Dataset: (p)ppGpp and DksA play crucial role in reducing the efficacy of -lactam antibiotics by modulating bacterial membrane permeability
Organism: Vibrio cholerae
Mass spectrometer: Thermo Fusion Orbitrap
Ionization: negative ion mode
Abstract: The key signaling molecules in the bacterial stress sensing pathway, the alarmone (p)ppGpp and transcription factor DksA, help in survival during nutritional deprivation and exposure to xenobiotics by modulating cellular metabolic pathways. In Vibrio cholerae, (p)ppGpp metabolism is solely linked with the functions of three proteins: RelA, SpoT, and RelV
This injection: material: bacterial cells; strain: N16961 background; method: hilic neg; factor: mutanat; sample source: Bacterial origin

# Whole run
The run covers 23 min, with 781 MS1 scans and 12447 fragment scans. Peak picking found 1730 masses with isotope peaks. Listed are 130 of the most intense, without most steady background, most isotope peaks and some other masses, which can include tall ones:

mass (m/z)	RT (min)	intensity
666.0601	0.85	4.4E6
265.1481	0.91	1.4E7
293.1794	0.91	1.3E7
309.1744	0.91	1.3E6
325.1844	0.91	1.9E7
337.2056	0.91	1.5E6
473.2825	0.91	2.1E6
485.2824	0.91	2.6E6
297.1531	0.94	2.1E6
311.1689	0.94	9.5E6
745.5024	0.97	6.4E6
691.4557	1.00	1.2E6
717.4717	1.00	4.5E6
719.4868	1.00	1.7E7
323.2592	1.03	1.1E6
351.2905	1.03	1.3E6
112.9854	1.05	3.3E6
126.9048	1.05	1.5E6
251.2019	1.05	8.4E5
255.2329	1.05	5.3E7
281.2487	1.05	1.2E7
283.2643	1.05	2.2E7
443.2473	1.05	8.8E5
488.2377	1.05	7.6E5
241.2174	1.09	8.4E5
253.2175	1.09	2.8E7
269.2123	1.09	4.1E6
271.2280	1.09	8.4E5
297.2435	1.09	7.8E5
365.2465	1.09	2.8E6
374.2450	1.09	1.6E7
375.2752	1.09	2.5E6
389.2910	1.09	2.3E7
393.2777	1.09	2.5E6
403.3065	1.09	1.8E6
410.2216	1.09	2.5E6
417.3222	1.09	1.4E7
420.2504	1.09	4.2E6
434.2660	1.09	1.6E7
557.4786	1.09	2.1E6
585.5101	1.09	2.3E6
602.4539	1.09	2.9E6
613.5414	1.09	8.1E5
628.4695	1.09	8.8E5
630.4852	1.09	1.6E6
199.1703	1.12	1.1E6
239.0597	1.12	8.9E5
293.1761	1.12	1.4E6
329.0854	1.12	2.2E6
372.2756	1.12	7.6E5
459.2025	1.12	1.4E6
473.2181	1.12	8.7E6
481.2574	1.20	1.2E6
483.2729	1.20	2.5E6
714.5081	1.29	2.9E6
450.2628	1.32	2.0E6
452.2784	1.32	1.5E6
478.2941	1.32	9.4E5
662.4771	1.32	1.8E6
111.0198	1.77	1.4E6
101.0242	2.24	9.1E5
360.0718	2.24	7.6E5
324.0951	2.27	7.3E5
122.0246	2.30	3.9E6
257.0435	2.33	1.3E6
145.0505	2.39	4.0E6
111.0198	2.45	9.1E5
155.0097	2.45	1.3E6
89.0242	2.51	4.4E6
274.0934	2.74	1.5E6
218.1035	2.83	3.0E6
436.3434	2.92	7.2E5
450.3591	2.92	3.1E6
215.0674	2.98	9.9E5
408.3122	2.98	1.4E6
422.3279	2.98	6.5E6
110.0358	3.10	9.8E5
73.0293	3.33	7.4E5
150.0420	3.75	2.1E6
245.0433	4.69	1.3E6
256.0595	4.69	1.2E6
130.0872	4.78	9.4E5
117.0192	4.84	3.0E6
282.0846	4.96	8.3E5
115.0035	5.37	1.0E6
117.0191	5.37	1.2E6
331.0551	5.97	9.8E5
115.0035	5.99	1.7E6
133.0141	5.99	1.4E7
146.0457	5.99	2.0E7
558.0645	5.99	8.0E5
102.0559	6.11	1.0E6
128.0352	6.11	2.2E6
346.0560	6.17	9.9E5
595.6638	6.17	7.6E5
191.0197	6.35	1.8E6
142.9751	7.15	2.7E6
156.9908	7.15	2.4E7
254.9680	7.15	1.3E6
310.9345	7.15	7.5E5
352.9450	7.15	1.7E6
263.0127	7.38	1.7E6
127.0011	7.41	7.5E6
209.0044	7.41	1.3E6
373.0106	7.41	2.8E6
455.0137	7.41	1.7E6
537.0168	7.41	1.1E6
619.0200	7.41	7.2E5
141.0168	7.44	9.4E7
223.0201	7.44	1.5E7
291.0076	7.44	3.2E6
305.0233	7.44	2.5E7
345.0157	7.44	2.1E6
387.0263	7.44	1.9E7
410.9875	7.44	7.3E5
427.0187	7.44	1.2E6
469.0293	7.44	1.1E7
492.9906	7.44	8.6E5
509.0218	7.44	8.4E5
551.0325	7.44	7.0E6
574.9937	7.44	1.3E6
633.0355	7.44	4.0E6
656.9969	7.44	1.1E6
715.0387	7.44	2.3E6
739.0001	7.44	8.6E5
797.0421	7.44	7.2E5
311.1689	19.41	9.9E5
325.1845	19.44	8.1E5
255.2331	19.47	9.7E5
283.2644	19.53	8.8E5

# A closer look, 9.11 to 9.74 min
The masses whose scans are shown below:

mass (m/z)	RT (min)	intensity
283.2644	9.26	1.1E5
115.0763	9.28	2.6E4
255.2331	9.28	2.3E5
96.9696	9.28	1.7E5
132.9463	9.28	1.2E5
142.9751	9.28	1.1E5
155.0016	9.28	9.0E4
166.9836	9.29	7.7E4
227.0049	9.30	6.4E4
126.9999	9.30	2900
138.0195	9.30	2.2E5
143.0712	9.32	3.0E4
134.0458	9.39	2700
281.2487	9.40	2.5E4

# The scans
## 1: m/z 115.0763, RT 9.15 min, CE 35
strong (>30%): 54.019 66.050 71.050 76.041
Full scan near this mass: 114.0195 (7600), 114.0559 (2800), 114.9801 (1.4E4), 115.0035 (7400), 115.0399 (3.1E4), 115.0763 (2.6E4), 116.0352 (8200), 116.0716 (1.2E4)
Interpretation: Best ion formula, uncertain: C6H11O2-. This scan alone may not settle the call. Some main peaks are unassigned, so the spectrum may be mixed. The spectrum may be mixed.

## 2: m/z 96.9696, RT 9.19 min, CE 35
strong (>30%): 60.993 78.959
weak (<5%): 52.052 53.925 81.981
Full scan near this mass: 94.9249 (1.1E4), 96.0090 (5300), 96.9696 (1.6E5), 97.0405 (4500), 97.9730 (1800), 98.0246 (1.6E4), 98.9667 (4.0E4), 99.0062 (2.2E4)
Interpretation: Best ion formula, uncertain: CH2ClO3-. This scan alone may not settle the call. Estimated probability 0.83.
Chance of each structure:
chloromethanetriol, OC(O)(O)Cl as [M-H]-, p=25%
Carbonic acid, O=C(O)O as [M+Cl]-, p=6%
not listed, p=69%
Peaks:
60.993 CHO3-
78.959 CClO2-

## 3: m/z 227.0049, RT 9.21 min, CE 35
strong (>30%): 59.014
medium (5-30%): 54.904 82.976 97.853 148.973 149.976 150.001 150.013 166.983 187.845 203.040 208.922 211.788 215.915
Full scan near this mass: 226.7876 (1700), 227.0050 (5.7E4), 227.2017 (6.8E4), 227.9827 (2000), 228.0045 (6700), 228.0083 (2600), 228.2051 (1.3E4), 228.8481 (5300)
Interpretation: No confident match or formula. The spectrum may be mixed.

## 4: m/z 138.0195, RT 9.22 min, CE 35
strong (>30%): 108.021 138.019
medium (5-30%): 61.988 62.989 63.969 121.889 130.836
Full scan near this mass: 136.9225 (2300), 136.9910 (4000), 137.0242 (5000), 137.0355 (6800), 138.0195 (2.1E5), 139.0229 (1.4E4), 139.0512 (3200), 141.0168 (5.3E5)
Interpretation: The ion is C6H4NO3-.

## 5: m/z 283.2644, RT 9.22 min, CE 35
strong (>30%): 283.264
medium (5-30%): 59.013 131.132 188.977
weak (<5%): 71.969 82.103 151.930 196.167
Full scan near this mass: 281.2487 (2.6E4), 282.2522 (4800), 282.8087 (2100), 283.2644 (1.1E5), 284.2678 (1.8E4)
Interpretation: The ion is C18H35O2-.

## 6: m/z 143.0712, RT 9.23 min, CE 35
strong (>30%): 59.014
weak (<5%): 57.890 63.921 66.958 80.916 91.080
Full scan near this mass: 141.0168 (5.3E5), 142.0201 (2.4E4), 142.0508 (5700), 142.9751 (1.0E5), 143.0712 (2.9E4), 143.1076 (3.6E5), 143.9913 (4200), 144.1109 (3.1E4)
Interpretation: Ion C7H11O3-, likely [M-H]- of C7H12O3; structure open. Estimated probability 0.70. The spectrum may be mixed.
Peaks:
59.014 C2H3O2-

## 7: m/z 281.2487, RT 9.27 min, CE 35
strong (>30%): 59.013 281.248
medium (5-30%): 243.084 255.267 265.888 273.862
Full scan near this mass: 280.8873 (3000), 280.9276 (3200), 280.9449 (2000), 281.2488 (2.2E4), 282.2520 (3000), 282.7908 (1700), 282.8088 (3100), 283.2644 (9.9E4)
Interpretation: Best ion formula, uncertain: C18H33O2-.

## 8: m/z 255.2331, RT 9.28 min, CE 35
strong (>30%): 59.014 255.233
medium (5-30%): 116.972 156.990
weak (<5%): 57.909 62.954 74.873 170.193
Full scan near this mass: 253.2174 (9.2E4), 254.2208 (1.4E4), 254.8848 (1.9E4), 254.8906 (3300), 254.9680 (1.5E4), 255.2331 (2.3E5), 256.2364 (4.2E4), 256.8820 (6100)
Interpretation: Ion C16H31O2-, likely [M-H]- of C16H32O2; structure open. Estimated probability 0.79.
Chance of each structure for C16H32O2 [M-H]-:
Palmitic acid, CCCCCCCCCCCCCCCC(=O)O, p=35%
Tetradecyl acetate, CCCCCCCCCCCCCCOC(C)=O, p=11%
not listed, p=54%
Peaks:
59.014 C2H3O2-
255.233 precursor

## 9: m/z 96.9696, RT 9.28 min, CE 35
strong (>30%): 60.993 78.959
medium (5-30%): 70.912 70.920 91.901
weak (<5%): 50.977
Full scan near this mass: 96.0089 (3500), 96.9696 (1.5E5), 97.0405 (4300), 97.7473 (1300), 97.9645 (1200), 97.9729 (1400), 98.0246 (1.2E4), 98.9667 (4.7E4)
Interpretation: Best ion formula, uncertain: CH2ClO3-. This scan alone may not settle the call. Estimated probability 0.83.
Chance of each structure:
chloromethanetriol, OC(O)(O)Cl as [M-H]-, p=25%
Carbonic acid, O=C(O)O as [M+Cl]-, p=6%
not listed, p=69%
Peaks:
60.993 CHO3-
78.959 CClO2-

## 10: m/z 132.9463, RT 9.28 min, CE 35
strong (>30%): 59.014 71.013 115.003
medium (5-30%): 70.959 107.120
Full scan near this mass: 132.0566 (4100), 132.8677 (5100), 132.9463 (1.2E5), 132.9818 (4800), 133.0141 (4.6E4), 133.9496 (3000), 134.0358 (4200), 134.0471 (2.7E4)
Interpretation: Not annotated.

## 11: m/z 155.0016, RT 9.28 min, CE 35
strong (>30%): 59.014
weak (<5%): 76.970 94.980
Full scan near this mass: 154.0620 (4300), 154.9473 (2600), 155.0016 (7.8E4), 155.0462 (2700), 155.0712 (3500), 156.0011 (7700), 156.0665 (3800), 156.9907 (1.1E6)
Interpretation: Best ion formula, uncertain: C3H7O5S-. This spectrum alone may not be enough to confirm it. Estimated probability 0.80.
Chance of each structure for C3H8O5S [M-H]-:
LLQ, O=S(=O)(O)CC(O)CO, p=45%
2,2-dihydroxypropane-1-sulfonic acid, CC(O)(O)CS(=O)(=O)O, p=3%
not listed, p=52%
Peaks:
59.014 C2H3O2-

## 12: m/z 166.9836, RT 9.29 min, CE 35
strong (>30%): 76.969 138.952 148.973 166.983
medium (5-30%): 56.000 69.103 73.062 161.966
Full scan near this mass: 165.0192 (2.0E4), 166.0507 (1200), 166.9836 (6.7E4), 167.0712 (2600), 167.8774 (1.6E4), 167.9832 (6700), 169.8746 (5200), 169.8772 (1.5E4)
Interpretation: Reads as inorganic or metal-containing ion. Estimated probability 0.80.

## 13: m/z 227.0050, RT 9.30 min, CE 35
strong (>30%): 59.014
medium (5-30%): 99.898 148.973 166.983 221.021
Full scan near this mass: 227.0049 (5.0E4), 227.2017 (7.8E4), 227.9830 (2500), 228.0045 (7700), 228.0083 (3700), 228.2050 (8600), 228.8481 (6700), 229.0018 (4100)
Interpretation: Unassigned. The spectrum may be mixed.

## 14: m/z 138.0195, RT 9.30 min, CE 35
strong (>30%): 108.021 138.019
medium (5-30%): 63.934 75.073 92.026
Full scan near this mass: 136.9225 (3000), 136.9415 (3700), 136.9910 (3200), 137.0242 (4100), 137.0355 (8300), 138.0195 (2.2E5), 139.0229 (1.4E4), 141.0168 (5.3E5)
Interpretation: Ion C6H4NO3-, likely [M-H]- of C6H5NO3; structure open.

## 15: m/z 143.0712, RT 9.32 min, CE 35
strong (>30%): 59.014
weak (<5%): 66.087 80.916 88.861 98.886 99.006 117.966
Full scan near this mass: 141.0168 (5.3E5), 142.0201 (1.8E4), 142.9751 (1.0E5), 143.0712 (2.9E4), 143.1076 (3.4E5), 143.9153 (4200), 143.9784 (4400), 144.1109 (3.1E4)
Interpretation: Ion C7H11O3-, likely [M-H]- of C7H12O3; structure open. Estimated probability 0.70. The spectrum may be mixed.
Peaks:
59.014 C2H3O2-

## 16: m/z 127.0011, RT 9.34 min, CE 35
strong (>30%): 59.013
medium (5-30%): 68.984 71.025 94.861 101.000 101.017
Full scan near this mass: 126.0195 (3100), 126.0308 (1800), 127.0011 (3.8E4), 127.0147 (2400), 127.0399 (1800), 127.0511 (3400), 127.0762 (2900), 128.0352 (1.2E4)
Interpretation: Best ion formula, uncertain: C3H4NaO4-. Another ion of the same compound would help confirm this. Estimated probability 0.80.
Peaks:
59.013 C2H3O2-

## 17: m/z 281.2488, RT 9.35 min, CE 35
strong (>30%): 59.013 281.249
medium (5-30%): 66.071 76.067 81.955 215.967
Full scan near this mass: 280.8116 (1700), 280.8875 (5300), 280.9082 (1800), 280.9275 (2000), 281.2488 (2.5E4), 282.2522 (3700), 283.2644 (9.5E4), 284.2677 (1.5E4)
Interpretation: Best ion formula, uncertain: C18H33O2-.

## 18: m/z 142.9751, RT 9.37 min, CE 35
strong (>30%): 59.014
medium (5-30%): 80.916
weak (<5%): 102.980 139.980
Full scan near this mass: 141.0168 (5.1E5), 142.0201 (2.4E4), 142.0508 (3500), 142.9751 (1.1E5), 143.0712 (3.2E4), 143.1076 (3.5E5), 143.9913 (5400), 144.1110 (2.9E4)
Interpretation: Best ion formula, uncertain: C2H4ClO5-. Another ion of the same compound would help confirm this. Estimated probability 0.65. The spectrum may be mixed.

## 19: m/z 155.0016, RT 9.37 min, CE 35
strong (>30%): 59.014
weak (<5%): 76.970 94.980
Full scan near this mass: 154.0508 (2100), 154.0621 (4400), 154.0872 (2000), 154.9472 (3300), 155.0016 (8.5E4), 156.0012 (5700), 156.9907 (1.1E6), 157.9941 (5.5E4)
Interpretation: Best ion formula, uncertain: C3H7O5S-. This spectrum alone may not be enough to confirm it. Estimated probability 0.78.
Chance of each structure for C3H8O5S [M-H]-:
LLQ, O=S(=O)(O)CC(O)CO, p=45%
2,2-dihydroxypropane-1-sulfonic acid, CC(O)(O)CS(=O)(=O)O, p=3%
not listed, p=52%
Peaks:
59.014 C2H3O2-

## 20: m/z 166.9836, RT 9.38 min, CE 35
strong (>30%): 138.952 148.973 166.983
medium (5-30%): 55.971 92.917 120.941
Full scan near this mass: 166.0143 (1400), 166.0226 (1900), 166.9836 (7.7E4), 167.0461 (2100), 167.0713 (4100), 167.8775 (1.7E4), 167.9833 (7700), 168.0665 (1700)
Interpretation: Reads as inorganic or metal-containing ion. Estimated probability 0.65.

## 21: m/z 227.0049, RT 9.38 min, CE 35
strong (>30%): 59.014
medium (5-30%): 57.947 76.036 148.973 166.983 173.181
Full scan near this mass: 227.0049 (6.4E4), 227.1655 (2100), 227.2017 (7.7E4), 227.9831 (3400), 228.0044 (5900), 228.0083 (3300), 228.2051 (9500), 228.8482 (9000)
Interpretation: Unassigned. The spectrum may be mixed.

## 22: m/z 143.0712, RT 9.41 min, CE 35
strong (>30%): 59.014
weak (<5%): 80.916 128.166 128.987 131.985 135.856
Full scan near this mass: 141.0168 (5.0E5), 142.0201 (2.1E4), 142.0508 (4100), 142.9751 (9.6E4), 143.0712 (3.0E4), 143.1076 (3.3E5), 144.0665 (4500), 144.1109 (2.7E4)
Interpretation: Ion C7H11O3-, likely [M-H]- of C7H12O3; structure open. Estimated probability 0.81. The spectrum may be mixed.
Peaks:
59.014 C2H3O2-

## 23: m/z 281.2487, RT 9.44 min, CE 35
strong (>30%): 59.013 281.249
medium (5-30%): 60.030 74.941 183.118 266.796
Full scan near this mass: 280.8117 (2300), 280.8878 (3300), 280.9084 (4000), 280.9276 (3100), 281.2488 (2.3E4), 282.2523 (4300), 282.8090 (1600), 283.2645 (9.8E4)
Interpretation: Best ion formula, uncertain: C18H33O2-.

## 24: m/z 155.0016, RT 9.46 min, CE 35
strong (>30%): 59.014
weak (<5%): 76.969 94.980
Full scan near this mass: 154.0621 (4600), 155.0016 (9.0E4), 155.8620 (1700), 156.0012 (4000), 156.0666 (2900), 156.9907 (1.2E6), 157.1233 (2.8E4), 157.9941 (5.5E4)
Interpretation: Best ion formula, uncertain: C3H7O5S-. This spectrum alone may not be enough to confirm it. Estimated probability 0.81.
Chance of each structure for C3H8O5S [M-H]-:
LLQ, O=S(=O)(O)CC(O)CO, p=45%
2,2-dihydroxypropane-1-sulfonic acid, CC(O)(O)CS(=O)(=O)O, p=3%
not listed, p=52%
Peaks:
59.014 C2H3O2-

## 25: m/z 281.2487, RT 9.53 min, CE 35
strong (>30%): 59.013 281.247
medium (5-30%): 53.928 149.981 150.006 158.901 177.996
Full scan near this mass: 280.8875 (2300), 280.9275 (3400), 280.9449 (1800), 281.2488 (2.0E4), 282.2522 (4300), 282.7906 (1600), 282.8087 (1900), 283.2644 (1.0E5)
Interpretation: Best ion formula, uncertain: C18H33O2-. This scan alone may not settle the call.

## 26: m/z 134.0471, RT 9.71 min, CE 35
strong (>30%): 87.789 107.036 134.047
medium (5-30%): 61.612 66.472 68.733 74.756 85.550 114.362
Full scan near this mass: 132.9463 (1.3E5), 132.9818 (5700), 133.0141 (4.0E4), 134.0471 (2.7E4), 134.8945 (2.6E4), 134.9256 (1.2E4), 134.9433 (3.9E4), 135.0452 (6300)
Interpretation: The ion is C5H4N5-. This scan alone may not settle the call. Some main peaks are unassigned, so the spectrum may be mixed.

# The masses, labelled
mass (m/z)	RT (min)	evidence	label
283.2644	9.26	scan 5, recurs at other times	probably C18H35O2- (perhaps background, or a peak's tail)
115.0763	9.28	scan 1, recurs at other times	tentatively C6H11O2- (the spectrum may be mixed) (perhaps background, or a peak's tail)
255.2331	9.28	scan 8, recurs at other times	probably C16H32O2 [M-H]- (perhaps background, or a peak's tail)
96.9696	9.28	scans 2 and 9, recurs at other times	tentatively CH2ClO3- (perhaps background, or a peak's tail)
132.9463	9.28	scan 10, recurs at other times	not assigned (perhaps background, or a peak's tail)
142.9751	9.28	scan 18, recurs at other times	tentatively C2H4ClO5- (the spectrum may be mixed) (perhaps background, or a peak's tail)
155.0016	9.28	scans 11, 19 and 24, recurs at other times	tentatively C3H7O5S- (perhaps background, or a peak's tail)
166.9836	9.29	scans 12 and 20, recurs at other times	probably an inorganic or metal-containing ion (perhaps background, or a peak's tail)
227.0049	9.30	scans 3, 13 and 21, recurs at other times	not assigned (perhaps background, or a peak's tail)
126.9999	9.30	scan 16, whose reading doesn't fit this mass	not assigned
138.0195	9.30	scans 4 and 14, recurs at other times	probably C6H5NO3 [M-H]- (perhaps background, or a peak's tail)
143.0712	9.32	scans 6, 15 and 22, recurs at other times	probably C7H12O3 [M-H]- (the spectrum may be mixed) (perhaps background, or a peak's tail)
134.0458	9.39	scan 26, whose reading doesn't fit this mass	not assigned
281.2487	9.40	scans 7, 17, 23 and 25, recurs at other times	tentatively C18H33O2- (perhaps background, or a peak's tail)